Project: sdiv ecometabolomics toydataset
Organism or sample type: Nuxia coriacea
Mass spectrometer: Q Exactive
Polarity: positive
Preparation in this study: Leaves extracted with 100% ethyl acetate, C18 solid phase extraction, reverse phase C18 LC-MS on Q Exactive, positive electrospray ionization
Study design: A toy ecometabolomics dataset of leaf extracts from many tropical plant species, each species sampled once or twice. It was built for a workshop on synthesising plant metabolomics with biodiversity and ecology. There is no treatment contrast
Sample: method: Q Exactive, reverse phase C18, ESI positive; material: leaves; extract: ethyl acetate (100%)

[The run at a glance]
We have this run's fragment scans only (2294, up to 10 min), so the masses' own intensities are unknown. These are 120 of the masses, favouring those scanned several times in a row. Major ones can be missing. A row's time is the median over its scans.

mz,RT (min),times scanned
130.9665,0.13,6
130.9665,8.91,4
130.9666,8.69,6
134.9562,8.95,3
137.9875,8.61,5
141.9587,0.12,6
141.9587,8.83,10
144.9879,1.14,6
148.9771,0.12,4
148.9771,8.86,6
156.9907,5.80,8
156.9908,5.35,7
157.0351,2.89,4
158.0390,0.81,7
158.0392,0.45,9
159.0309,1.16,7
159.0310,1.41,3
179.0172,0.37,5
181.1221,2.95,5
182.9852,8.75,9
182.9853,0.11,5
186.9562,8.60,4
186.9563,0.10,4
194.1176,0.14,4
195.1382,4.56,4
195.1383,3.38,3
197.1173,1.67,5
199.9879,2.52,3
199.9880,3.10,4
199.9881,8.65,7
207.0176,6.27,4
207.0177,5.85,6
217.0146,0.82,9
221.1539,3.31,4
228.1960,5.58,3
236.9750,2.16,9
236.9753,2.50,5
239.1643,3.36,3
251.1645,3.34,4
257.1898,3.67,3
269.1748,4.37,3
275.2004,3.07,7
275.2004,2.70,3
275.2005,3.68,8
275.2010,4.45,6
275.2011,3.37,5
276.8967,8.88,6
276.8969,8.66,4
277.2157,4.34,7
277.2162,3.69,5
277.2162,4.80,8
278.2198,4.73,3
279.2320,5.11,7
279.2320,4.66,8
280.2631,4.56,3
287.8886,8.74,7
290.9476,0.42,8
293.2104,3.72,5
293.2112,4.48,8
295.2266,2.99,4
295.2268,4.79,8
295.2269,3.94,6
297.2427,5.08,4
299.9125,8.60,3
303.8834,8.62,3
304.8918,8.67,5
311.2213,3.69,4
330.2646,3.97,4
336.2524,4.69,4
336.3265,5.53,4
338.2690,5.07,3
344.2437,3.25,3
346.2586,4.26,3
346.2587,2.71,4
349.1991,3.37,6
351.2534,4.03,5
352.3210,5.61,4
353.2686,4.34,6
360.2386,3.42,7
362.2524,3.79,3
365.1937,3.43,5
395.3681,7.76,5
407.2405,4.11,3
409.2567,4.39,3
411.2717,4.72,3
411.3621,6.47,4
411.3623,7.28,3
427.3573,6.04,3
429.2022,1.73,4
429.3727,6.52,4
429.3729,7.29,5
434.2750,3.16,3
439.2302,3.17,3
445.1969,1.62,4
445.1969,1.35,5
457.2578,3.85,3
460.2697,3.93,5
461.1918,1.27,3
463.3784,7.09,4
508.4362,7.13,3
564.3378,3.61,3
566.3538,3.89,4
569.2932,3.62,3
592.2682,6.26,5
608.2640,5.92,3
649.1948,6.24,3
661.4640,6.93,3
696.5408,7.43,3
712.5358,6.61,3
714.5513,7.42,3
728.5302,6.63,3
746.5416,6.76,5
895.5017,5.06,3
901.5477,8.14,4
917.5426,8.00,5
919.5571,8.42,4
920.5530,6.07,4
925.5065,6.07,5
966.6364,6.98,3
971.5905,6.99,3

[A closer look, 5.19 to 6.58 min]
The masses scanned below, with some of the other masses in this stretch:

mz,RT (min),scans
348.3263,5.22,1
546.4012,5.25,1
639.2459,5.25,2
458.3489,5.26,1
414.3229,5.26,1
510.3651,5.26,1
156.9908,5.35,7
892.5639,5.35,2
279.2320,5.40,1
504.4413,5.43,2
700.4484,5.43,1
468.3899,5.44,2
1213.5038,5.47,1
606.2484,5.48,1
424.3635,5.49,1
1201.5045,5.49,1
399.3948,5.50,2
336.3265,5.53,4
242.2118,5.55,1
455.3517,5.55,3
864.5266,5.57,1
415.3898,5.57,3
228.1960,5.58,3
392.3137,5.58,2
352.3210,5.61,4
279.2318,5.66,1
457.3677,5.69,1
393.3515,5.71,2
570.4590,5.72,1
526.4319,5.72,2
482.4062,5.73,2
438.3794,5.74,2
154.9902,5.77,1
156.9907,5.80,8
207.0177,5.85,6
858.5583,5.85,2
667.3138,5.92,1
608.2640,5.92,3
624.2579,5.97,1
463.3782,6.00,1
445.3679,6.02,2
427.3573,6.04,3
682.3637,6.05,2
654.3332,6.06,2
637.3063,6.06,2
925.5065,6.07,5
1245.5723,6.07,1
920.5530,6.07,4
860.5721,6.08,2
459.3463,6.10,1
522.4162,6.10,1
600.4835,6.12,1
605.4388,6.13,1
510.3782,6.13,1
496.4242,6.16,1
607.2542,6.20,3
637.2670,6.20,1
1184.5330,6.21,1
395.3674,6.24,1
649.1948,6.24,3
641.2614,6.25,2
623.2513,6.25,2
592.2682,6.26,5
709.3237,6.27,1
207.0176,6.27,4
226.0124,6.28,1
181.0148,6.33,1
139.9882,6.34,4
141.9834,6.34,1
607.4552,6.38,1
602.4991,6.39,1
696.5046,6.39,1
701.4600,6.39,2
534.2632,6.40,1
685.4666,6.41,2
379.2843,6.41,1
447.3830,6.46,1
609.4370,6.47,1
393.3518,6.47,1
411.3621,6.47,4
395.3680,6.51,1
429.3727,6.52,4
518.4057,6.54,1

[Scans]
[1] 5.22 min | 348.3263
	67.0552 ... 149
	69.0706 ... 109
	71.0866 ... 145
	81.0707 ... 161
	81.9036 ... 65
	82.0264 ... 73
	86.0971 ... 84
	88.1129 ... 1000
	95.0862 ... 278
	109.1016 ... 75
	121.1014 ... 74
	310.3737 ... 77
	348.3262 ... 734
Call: The ion is C23H42NO+. (p = 1.00). Likely class: Fatty Acyls.
Assigned peaks:
348.3262 C23H42NO+ precursor
121.1014 C9H13+
109.1016 C8H13+
95.0862 C7H11+
88.1129 C5H14N+
86.0971 C5H12N+
81.0707 C6H9+
71.0866 C5H11+
69.0706 C5H9+
67.0552 C5H7+

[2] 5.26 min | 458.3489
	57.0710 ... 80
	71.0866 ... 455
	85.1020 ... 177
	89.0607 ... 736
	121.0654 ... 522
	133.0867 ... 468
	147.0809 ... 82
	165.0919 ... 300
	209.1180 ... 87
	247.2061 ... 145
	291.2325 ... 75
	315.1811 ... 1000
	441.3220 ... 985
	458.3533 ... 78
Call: [M+NH4]+ of C25H44O6; a weak lead is CCCCCCC(C)(C)c1ccc(OCCOCCOCCOCCOCCO)cc1 or something close to it. (p = 0.52). Likely class: Benzene and substituted derivatives.
Assigned peaks:
458.3533 C25H48NO6+ precursor
441.3220 C25H45O6+ (NH3 lost)
315.1811 C16H27O6+
247.2061 C17H27O+
209.1180 C12H17O3+
165.0919 C10H13O2+
147.0809 C10H11O+
121.0654 C8H9O+
85.1020 C6H13+
71.0866 C5H11+
57.0710 C4H9+
Ranked candidates for C25H44O6 [M+NH4]+:
CCCCCCC(C)(C)c1ccc(OCCOCCOCCOCCOCCO)cc1, p=40%
CCCCCCCCCc1ccc(OCCOCCOCCOCCOCCO)cc1, p=12%
CCC(C)CCC(CC)c1ccc(OCCOCCOCCOCCOCCO)cc1, p=3%
something else, p=45%

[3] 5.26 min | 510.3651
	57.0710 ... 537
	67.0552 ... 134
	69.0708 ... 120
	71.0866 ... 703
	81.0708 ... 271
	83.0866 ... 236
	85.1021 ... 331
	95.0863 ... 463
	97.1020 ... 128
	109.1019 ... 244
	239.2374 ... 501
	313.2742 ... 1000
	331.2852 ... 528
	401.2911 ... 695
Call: [M+NH4]+ of C25H48O9; a weak lead is CCCCCCCCCCCCCCCC(=O)OCC1OC(OCC(O)CO)C(O)C(O)C1O or something close to it. (p = 0.51).
Assigned peaks:
401.2911 C22H41O6+
331.2852 C19H39O4+
313.2742 C19H37O3+
239.2374 C16H31O+
109.1019 C8H13+
97.1020 C7H13+
95.0863 C7H11+
85.1021 C6H13+
83.0866 C6H11+
81.0708 C6H9+
71.0866 C5H11+
69.0708 C5H9+
67.0552 C5H7+
57.0710 C4H9+
Ranked candidates for C25H48O9 [M+NH4]+:
CCCCCCCCCCCCCCCC(=O)OCC1OC(OCC(O)CO)C(O)C(O)C1O, p=23%
something else, p=77%

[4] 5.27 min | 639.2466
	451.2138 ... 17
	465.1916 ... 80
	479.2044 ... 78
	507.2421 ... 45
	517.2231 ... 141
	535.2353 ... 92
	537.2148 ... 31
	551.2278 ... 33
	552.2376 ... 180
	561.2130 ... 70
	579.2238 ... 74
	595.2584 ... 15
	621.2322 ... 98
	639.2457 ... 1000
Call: C35H35N4O8+; most likely C35H34N4O8 as [M+H]+. No structure assigned. (p = 0.93).
Assigned peaks:
639.2457 C35H35N4O8+ precursor
595.2584 C34H35N4O6+ (CO2 lost)
579.2238 C33H31N4O6+ (C2H4O2 lost)
537.2148 C31H29N4O5+
479.2044 C26H29N3O6+•

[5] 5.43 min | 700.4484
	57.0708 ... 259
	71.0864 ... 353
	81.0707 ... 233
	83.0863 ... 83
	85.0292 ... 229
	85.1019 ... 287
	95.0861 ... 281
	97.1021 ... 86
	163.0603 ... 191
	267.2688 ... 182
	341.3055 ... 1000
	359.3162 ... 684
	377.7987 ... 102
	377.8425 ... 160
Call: Ion formula probably C33H66NO14+.
Assigned peaks:
359.3162 C21H43O4+
341.3055 C21H41O3+
267.2688 C18H35O+
163.0603 C6H11O5+
97.1021 C7H13+
95.0861 C7H11+
85.1019 C6H13+
85.0292 C4H5O2+
83.0863 C6H11+
81.0707 C6H9+
71.0864 C5H11+
57.0708 C4H9+

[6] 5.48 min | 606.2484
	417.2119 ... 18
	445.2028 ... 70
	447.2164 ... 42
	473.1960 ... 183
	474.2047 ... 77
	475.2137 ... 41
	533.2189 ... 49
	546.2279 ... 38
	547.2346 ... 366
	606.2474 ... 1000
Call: Ranked ion formulas (unconfirmed): C37H36NO7+, score 0.32. Mass differences fit C2H4O2 to 546.2279.

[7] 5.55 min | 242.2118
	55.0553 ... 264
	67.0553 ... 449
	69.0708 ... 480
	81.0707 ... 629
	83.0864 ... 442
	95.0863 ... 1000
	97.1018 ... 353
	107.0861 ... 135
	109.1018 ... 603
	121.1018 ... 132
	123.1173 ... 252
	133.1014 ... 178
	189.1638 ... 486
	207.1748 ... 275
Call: The ion is C14H28NO2+. (p = 1.00).
Assigned peaks:
207.1748 C14H23O+ (H2O + NH3 lost)
189.1638 C14H21+ (2 H2O + NH3 lost)
133.1014 C10H13+
123.1173 C9H15+
121.1018 C9H13+
109.1018 C8H13+
107.0861 C8H11+
97.1018 C7H13+
95.0863 C7H11+
83.0864 C6H11+
81.0707 C6H9+
69.0708 C5H9+
67.0553 C5H7+
55.0553 C4H7+

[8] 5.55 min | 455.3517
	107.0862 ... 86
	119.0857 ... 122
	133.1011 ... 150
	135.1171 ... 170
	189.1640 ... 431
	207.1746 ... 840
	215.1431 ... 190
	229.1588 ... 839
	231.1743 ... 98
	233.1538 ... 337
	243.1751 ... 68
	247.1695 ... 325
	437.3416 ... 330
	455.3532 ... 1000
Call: The ion is C30H47O3+. (p = 1.00). Likely class: Prenol lipids.
Assigned peaks:
455.3532 C30H47O3+ precursor
437.3416 C30H45O2+ (H2O lost)
247.1695 C16H23O2+
243.1751 C17H23O+
233.1538 C15H21O2+
231.1743 C16H23O+
229.1588 C16H21O+
215.1431 C15H19O+
207.1746 C14H23O+
189.1640 C14H21+
135.1171 C10H15+
133.1011 C10H13+
119.0857 C9H11+
107.0862 C8H11+

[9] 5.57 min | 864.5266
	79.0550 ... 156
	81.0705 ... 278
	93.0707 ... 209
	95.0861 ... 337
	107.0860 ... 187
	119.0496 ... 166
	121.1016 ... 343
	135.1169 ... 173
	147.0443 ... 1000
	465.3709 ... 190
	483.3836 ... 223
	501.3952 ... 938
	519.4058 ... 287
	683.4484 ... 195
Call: Low-mass fragments fit 135.1169 C10H15+, 121.1016 C9H13+, 107.0860 C8H11+, 95.0861 C7H11+, 93.0707 C7H9+, 81.0705 C6H9+, 79.0550 C6H7+.

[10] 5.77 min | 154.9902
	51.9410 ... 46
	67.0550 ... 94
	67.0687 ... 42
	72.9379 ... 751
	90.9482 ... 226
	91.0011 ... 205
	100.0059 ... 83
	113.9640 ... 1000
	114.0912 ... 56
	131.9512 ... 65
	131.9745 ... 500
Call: Likely inorganic or metal-containing ion. (p = 0.80)

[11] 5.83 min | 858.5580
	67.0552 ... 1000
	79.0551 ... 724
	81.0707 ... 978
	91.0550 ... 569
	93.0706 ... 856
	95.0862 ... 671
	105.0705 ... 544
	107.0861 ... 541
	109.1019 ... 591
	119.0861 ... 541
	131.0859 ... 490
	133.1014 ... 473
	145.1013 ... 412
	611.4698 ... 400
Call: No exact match. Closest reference: 26-(Hexopyranosyloxy)-1,21-dihydroxy-9,19-cyclolanost-24-en-3-yl hexopyranoside, CC(=CCCC(CO)C1CCC2(C)C3CCC4C(C)(C)C(OC5OC(CO)C(O)C(O)C5O)CC(O)C45CC35CCC12C)COC1OC(CO)C(O)C(O)C1O ([M+NH4]+ 816.5104), shifted by +42.0470 (+C3H6). That gives C45H76O14 ([M+NH4]+). Treat the relationship as a lead only.
Assigned peaks:
145.1013 C11H13+
133.1014 C10H13+
131.0859 C10H11+
119.0861 C9H11+
109.1019 C8H13+
107.0861 C8H11+
105.0705 C8H9+
95.0862 C7H11+
93.0706 C7H9+
91.0550 C7H7+
81.0707 C6H9+
79.0551 C6H7+
67.0552 C5H7+

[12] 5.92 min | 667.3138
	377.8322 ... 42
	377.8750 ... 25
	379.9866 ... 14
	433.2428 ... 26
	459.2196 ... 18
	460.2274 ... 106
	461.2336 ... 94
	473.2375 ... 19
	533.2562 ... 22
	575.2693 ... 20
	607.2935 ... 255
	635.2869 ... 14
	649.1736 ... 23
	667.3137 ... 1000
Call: Ion formula probably C38H43N4O7+. (p = 0.61). Likely class: Tetrapyrroles and derivatives.
Assigned peaks:
667.3137 C38H43N4O7+ precursor
635.2869 C37H39N4O6+ (CH4O lost)
607.2935 C36H39N4O5+ (C2H4O2 lost)
575.2693 C35H35N4O4+ (C3H8O3 lost)
473.2375 C31H29N4O+
433.2428 C29H29N4+

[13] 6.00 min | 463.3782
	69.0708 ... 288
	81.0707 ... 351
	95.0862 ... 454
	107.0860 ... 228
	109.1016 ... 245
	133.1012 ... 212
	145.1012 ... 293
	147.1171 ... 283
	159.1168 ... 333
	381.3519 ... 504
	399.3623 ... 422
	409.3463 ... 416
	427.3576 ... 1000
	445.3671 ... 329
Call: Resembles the [M+H]+ spectrum of cholestan-6-oxo-3,5-diol (LMST01010126) (CC(C)CCCC(C)C1CCC2C3CC(=O)C4(O)CC(O)CCC4(C)C3CCC12C, m/z 419.3520); the precursor differs by +C2H4O. That gives C29H50O4 ([M+H]+). Treat the relationship as a lead only.
Assigned peaks:
445.3671 C29H49O3+ (H2O lost)
427.3576 C29H47O2+ (2 H2O lost)
409.3463 C29H45O+ (3 H2O lost)
399.3623 C28H47O+ (CH2O2 + H2O lost)
159.1168 C12H15+
147.1171 C11H15+
145.1012 C11H13+
133.1012 C10H13+
109.1016 C8H13+
107.0860 C8H11+
95.0862 C7H11+
81.0707 C6H9+
69.0708 C5H9+

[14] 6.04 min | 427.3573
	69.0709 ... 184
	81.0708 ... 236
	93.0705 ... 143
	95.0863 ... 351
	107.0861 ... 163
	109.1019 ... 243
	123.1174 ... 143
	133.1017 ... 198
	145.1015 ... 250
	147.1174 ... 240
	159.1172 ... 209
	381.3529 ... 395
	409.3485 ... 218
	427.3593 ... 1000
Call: Comes out with scan 13, and together they fit one molecule, C29H50O4, as [M+H]+ there and [M+H-2H2O]+ here. So this ion is probably C29H47O2+.
Assigned peaks:
427.3593 C29H47O2+ precursor
409.3485 C29H45O+ (H2O lost)
159.1172 C12H15+
147.1174 C11H15+
145.1015 C11H13+
133.1017 C10H13+
123.1174 C9H15+
109.1019 C8H13+
107.0861 C8H11+
95.0863 C7H11+
93.0705 C7H9+
81.0708 C6H9+
69.0709 C5H9+

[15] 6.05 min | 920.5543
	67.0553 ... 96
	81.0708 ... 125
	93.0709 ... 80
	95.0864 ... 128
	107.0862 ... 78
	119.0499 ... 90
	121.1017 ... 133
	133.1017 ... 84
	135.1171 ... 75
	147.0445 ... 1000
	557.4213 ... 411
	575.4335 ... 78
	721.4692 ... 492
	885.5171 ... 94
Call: Low-mass fragments fit 135.1171 C10H15+, 133.1017 C10H13+, 121.1017 C9H13+, 107.0862 C8H11+, 95.0864 C7H11+, 93.0709 C7H9+, 81.0708 C6H9+, 67.0553 C5H7+.

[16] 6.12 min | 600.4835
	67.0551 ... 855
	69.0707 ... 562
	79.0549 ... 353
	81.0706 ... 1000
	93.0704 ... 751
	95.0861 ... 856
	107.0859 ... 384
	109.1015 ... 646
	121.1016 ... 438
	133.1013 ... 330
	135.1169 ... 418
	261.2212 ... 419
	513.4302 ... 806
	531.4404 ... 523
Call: C34H66NO7+; most likely C34H62O7 as [M+NH4]+. No structure assigned. (p = 0.86).
Assigned peaks:
261.2212 C18H29O+
135.1169 C10H15+
133.1013 C10H13+
121.1016 C9H13+
109.1015 C8H13+
107.0859 C8H11+
95.0861 C7H11+
93.0704 C7H9+
81.0706 C6H9+
79.0549 C6H7+
69.0707 C5H9+
67.0551 C5H7+

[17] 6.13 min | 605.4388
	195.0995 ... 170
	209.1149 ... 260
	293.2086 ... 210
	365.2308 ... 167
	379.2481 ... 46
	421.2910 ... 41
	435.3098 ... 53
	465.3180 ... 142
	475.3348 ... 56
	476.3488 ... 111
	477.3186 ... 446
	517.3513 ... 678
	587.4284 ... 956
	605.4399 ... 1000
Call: Comes out with scan 16, and together they fit one molecule, C34H62O7, as [M+NH4]+ there and [M+Na]+ here. That would make the ion C34H62NaO7+.
Assigned peaks:
605.4399 C34H62NaO7+ precursor
587.4284 C34H60NaO6+ (H2O lost)
517.3513 C29H50NaO6+ (C5H12O lost)
477.3186 C26H46NaO6+
465.3180 C25H46NaO6+
365.2308 C19H34NaO5+
293.2086 C16H30NaO3+
209.1149 C10H18NaO3+
195.0995 C9H16NaO3+

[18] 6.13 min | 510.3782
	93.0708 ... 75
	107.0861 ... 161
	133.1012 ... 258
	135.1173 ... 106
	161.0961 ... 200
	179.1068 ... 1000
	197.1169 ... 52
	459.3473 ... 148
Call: C29H52NO6+; most likely C29H48O6 as [M+NH4]+. No structure assigned. (p = 0.84).
Assigned peaks:
197.1169 C11H17O3+
179.1068 C11H15O2+
161.0961 C11H13O+
135.1173 C10H15+
133.1012 C10H13+
107.0861 C8H11+
93.0708 C7H9+

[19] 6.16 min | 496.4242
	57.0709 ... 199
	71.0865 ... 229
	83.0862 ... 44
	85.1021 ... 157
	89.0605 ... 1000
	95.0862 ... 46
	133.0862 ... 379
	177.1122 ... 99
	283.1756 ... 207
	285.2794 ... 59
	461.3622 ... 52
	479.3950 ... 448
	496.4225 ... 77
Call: [M+NH4]+ of C26H54O7; a weak lead is 3,6,9,12,15,18-Hexaoxadotriacontan-1-ol, CCCCCCCCCCCCCCOCCOCCOCCOCCOCCOCCO or something close to it. (p = 0.58). Likely class: Organooxygen compounds.
Assigned peaks:
496.4225 C26H58NO7+ precursor
479.3950 C26H55O7+ (NH3 lost)
283.1756 C12H27O7+
95.0862 C7H11+
85.1021 C6H13+
83.0862 C6H11+
71.0865 C5H11+
57.0709 C4H9+

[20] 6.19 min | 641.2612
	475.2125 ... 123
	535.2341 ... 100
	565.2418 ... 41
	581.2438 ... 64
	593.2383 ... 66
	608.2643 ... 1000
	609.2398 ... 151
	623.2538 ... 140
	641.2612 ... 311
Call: Ranked ion formulas (unconfirmed): C32H38FN4O9+, score 0.83; C35H37N4O8+, score 0.17. If right, neutral C32H37FN4O9, [M+H]+. Assuming C32H38FN4O9+: assigned product ions: 623.2538 C32H36FN4O8+, 609.2398 C31H34FN4O8+, 608.2643 C32H38N3O9+, 581.2438 C30H34FN4O7+. Mass differences fit H2O to 623.2538, CH4O to 609.2398.

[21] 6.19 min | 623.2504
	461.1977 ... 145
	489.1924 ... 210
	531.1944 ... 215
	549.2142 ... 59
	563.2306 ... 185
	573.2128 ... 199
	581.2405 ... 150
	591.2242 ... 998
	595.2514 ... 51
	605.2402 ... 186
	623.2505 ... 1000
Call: Ranked ion formulas (unconfirmed): C35H35N4O7+, score 0.12. Mass differences fit H2O to 605.2402, CH4O to 591.2242, C2H2O to 581.2405, C2H4O2 to 563.2306.

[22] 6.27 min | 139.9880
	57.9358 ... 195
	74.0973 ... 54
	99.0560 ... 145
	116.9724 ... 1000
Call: Likely inorganic or metal-containing ion. A better scan would help confirm this. (p = 0.76)

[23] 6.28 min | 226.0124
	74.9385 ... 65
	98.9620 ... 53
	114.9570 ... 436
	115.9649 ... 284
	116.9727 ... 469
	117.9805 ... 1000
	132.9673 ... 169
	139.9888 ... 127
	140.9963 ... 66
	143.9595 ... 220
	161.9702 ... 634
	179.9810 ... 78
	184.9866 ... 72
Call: Likely inorganic or metal-containing ion. (p = 0.80)

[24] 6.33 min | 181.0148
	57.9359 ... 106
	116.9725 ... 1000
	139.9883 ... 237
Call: Likely inorganic or metal-containing ion. (p = 0.80)

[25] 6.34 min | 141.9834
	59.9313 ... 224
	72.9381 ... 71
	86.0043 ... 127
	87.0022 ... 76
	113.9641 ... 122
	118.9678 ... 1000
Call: Likely inorganic or metal-containing ion. (p = 0.80)

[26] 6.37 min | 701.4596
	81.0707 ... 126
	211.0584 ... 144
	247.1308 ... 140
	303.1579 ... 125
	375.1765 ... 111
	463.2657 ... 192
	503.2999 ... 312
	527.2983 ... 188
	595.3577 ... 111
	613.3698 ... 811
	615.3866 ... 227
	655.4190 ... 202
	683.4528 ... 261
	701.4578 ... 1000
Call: Mass differences fit H2O to 683.4528, C2H6O to 655.4190. Low-mass fragments fit 81.0707 C6H9+.

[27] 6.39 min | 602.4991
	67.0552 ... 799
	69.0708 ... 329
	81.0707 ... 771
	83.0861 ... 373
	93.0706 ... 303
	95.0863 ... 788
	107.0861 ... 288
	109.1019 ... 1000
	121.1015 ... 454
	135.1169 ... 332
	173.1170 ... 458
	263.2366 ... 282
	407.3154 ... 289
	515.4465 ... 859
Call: Ion formula probably C34H68NO7+. (p = 0.69).
Assigned peaks:
263.2366 C18H31O+
173.1170 C9H17O3+
135.1169 C10H15+
121.1015 C9H13+
109.1019 C8H13+
107.0861 C8H11+
95.0863 C7H11+
93.0706 C7H9+
83.0861 C6H11+
81.0707 C6H9+
69.0708 C5H9+
67.0552 C5H7+

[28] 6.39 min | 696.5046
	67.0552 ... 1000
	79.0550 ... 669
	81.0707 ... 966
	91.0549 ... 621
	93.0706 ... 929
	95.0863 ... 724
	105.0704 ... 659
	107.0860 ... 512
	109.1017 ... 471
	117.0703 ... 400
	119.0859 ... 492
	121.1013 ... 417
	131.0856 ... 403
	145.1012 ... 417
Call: Ranked ion formulas (unconfirmed): C39H70NO9+, score 0.59. If right, neutral C39H69NO9, [M+H]+. Assuming C39H70NO9+: peaks explained: 145.1012 C11H13+, 131.0856 C10H11+, 121.1013 C9H13+, 119.0859 C9H11+, 117.0703 C9H9+, 109.1017 C8H13+, 107.0860 C8H11+, 105.0704 C8H9+, 95.0863 C7H11+, 93.0706 C7H9+, 91.0549 C7H7+, 81.0707 C6H9+, 79.0550 C6H7+, 67.0552 C5H7+.

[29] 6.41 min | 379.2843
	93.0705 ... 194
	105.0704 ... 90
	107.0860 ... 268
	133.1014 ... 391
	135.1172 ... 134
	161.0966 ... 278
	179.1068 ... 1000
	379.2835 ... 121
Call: Ion formula probably C23H39O4+. (p = 0.82).
Assigned peaks:
379.2835 C23H39O4+ precursor
179.1068 C11H15O2+
161.0966 C11H13O+
135.1172 C10H15+
133.1014 C10H13+
107.0860 C8H11+
105.0704 C8H9+
93.0705 C7H9+

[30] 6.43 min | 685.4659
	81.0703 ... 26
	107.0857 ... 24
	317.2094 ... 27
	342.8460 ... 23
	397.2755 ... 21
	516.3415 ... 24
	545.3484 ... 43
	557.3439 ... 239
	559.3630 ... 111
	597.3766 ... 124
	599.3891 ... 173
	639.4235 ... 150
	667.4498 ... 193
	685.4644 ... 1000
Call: Low-mass fragments fit 107.0857 C8H11+, 81.0703 C6H9+.

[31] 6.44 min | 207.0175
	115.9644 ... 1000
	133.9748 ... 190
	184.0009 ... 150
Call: Likely inorganic or metal-containing ion. (p = 0.80)

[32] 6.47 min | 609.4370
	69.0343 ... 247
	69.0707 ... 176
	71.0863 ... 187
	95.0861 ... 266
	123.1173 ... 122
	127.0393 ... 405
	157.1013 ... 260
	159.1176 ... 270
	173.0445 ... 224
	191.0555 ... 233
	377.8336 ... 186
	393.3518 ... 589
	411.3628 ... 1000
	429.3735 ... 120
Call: C35H61O8+; most likely C35H60O8 as [M+H]+. No structure assigned. (p = 0.93). Likely class: Steroids and steroid derivatives.
Assigned peaks:
429.3735 C29H49O2+
411.3628 C29H47O+
191.0555 C7H11O6+
173.0445 C7H9O5+
159.1176 C12H15+
157.1013 C12H13+
127.0393 C6H7O3+
123.1173 C9H15+
95.0861 C7H11+
71.0863 C5H11+
69.0707 C5H9+
69.0343 C4H5O+

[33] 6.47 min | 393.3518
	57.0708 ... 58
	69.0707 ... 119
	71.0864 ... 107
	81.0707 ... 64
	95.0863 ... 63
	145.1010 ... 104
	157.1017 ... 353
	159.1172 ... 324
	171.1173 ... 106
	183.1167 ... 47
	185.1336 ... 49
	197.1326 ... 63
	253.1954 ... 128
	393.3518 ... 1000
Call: Ion formula probably C29H45+. A better scan would help confirm this. (p = 0.85).
Assigned peaks:
393.3518 C29H45+ precursor
253.1954 C19H25+
197.1326 C15H17+
185.1336 C14H17+
183.1167 C14H15+
171.1173 C13H15+
159.1172 C12H15+
157.1017 C12H13+
145.1010 C11H13+
95.0863 C7H11+
81.0707 C6H9+
71.0864 C5H11+
69.0707 C5H9+
57.0708 C4H9+

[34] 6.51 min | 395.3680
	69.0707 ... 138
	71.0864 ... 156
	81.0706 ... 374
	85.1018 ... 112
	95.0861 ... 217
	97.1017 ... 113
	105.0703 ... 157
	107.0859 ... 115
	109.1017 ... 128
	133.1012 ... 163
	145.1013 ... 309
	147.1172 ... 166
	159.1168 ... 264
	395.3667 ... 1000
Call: C29H47+; most likely C29H50O2 as [M+H-2H2O]+. No structure assigned. (p = 0.86). Likely class: Steroids and steroid derivatives.
Assigned peaks:
395.3667 C29H47+ precursor
159.1168 C12H15+
147.1172 C11H15+
145.1013 C11H13+
133.1012 C10H13+
109.1017 C8H13+
107.0859 C8H11+
105.0703 C8H9+
97.1017 C7H13+
95.0861 C7H11+
85.1018 C6H13+
81.0706 C6H9+
71.0864 C5H11+
69.0707 C5H9+

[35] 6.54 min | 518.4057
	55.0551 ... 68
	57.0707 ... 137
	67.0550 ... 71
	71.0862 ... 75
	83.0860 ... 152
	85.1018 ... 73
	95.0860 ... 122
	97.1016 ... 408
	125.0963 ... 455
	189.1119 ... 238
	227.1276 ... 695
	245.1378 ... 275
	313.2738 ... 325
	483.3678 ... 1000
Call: Ion formula probably C28H56NO7+.
Assigned peaks:
483.3678 C28H51O6+ (H2O + NH3 lost)
313.2738 C19H37O3+
227.1276 C12H19O4+
189.1119 C9H17O4+
125.0963 C8H13O+
97.1016 C7H13+
95.0860 C7H11+
85.1018 C6H13+
83.0860 C6H11+
71.0862 C5H11+
67.0550 C5H7+
57.0707 C4H9+
55.0551 C4H7+

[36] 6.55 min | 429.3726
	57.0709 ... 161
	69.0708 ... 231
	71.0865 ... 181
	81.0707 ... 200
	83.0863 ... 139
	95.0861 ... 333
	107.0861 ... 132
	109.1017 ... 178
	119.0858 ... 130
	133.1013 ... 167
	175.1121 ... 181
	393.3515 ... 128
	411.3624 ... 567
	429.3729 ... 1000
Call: [M+H]+ of C29H48O2; a weak lead is CCC(CCC(C)C1CCC2C3C(=O)C=C4CC(O)CCC4(C)C3CCC12C)C(C)C or something close to it. (p = 0.51). Likely class: Steroids and steroid derivatives.
Assigned peaks:
429.3729 C29H49O2+ precursor
411.3624 C29H47O+ (H2O lost)
393.3515 C29H45+ (2 H2O lost)
175.1121 C12H15O+
133.1013 C10H13+
119.0858 C9H11+
109.1017 C8H13+
107.0861 C8H11+
95.0861 C7H11+
83.0863 C6H11+
81.0707 C6H9+
71.0865 C5H11+
69.0708 C5H9+
57.0709 C4H9+
Ranked candidates for C29H48O2 [M+H]+:
CCC(CCC(C)C1CCC2C3C(=O)C=C4CC(O)CCC4(C)C3CCC12C)C(C)C, p=28%
Stigmastane-3,6-dione, CCC(CCC(C)C1CCC2C3CC(=O)C4CC(=O)CCC4(C)C3CCC12C)C(C)C, p=8%
CCC(CCC(C)C1CCC2C3C(C=O)=C4CC(O)CCC4(C)C3CCC12C)C(C)C, p=4%
CCC(CCC(C)C1CCC2C3C(=O)C(=O)C4CCCCC4(C)C3CCC12C)C(C)C, p=3%
something else, p=57%

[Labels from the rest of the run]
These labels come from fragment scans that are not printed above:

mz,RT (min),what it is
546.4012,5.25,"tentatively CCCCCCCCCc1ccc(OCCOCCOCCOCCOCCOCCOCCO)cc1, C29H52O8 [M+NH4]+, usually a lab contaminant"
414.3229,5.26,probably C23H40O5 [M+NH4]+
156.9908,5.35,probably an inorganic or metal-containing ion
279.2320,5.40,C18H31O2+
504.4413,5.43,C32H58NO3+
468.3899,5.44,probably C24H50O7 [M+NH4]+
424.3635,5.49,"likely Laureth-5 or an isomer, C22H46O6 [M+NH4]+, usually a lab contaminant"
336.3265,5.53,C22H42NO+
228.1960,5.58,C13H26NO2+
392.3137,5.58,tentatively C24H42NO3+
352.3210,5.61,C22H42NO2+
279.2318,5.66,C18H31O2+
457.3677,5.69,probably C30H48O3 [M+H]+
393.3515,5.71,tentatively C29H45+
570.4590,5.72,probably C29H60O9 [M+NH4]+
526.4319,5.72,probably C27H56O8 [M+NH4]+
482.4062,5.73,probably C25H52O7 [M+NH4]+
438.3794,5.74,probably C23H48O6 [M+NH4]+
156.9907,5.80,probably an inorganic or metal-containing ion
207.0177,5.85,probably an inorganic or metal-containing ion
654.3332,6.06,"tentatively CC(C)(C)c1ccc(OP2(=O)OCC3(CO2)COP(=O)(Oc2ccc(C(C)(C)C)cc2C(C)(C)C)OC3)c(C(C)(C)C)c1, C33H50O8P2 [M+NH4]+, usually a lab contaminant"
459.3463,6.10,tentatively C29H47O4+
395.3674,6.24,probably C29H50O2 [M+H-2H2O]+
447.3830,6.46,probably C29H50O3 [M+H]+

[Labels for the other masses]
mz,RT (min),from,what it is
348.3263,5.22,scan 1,C23H42NO+
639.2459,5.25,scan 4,probably C35H34N4O8 [M+H]+
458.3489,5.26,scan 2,"tentatively CCCCCCC(C)(C)c1ccc(OCCOCCOCCOCCOCCO)cc1 or an isomer, C25H44O6 [M+NH4]+, usually a lab contaminant"
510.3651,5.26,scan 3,"tentatively CCCCCCCCCCCCCCCC(=O)OCC1OC(OCC(O)CO)C(O)C(O)C1O or an isomer, C25H48O9 [M+NH4]+"
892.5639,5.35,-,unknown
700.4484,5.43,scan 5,tentatively C33H66NO14+
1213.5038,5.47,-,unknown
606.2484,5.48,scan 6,unknown
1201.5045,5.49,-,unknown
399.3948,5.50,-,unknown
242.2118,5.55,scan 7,C14H28NO2+
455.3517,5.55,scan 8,C30H47O3+
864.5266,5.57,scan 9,unknown
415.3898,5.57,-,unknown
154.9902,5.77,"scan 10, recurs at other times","probably an inorganic or metal-containing ion (perhaps background, or a peak's tail)"
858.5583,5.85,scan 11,probably C45H76O14 [M+NH4]+
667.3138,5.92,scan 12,tentatively C38H43N4O7+
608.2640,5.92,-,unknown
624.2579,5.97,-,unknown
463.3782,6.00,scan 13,probably C29H50O4 [M+H]+
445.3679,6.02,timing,probably [M+H-H2O]+ of the molecule that gives 463.3782 (C29H50O4)
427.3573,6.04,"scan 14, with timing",probably [M+H-2H2O]+ of the molecule that gives 463.3782 (C29H50O4)
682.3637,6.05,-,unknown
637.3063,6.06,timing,"probably [M+H]+ of the molecule that gives 654.3332 (C33H50O8P2), usually a lab contaminant"
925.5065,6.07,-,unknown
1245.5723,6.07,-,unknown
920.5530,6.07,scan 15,unknown
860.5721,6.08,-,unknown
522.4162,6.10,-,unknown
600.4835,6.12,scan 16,probably C34H62O7 [M+NH4]+
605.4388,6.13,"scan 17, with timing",probably [M+Na]+ of the molecule that gives 600.4835 (C34H62O7)
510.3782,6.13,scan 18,probably C29H48O6 [M+NH4]+
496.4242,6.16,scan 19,"tentatively 3,6,9,12,15,18-Hexaoxadotriacontan-1-ol or an isomer, C26H54O7 [M+NH4]+, usually a lab contaminant"
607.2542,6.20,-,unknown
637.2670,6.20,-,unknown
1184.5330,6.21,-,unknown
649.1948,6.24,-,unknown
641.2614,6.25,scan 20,unknown
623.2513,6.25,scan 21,unknown
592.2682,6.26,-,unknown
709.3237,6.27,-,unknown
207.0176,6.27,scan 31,probably an inorganic or metal-containing ion
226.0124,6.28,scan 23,probably an inorganic or metal-containing ion
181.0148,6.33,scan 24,probably an inorganic or metal-containing ion
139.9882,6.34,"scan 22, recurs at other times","probably an inorganic or metal-containing ion (perhaps background, or a peak's tail)"
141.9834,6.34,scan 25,probably an inorganic or metal-containing ion
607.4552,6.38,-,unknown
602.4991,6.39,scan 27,tentatively C34H68NO7+
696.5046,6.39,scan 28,unknown
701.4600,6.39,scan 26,unknown
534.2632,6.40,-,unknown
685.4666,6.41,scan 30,unknown
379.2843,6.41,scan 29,tentatively C23H39O4+
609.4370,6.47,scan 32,probably C35H60O8 [M+H]+
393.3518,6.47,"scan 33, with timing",probably [M+H-2H2O]+ of the molecule that gives 429.3727 (C29H48O2)
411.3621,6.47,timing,probably [M+H-H2O]+ of the molecule that gives 429.3727 (C29H48O2)
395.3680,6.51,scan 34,probably C29H50O2 [M+H-2H2O]+
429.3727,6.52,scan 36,"tentatively CCC(CCC(C)C1CCC2C3C(=O)C=C4CC(O)CCC4(C)C3CCC12C)C(C)C or an isomer, C29H48O2 [M+H]+"
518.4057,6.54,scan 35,tentatively C28H56NO7+

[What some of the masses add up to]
- At 6.00 min, 3 masses probably come from one molecule, C29H50O4: 463.3782 [M+H]+, 445.3679 [M+H-H2O]+ and 427.3573 [M+H-2H2O]+.
- At 6.06 min, 2 masses probably come from one molecule, tentatively CC(C)(C)c1ccc(OP2(=O)OCC3(CO2)COP(=O)(Oc2ccc(C(C)(C)C)cc2C(C)(C)C)OC3)c(C(C)(C)C)c1 (C33H50O8P2), usually a lab contaminant: 654.3332 [M+NH4]+ and 637.3063 [M+H]+.
- At 6.12 min, 2 masses probably come from one molecule, C34H62O7: 600.4835 [M+NH4]+ and 605.4388 [M+Na]+.
- At 6.52 min, 3 masses probably come from one molecule, tentatively CCC(CCC(C)C1CCC2C3C(=O)C=C4CC(O)CCC4(C)C3CCC12C)C(C)C or an isomer (C29H48O2): 429.3727 [M+H]+, 411.3621 [M+H-H2O]+ and 393.3518 [M+H-2H2O]+.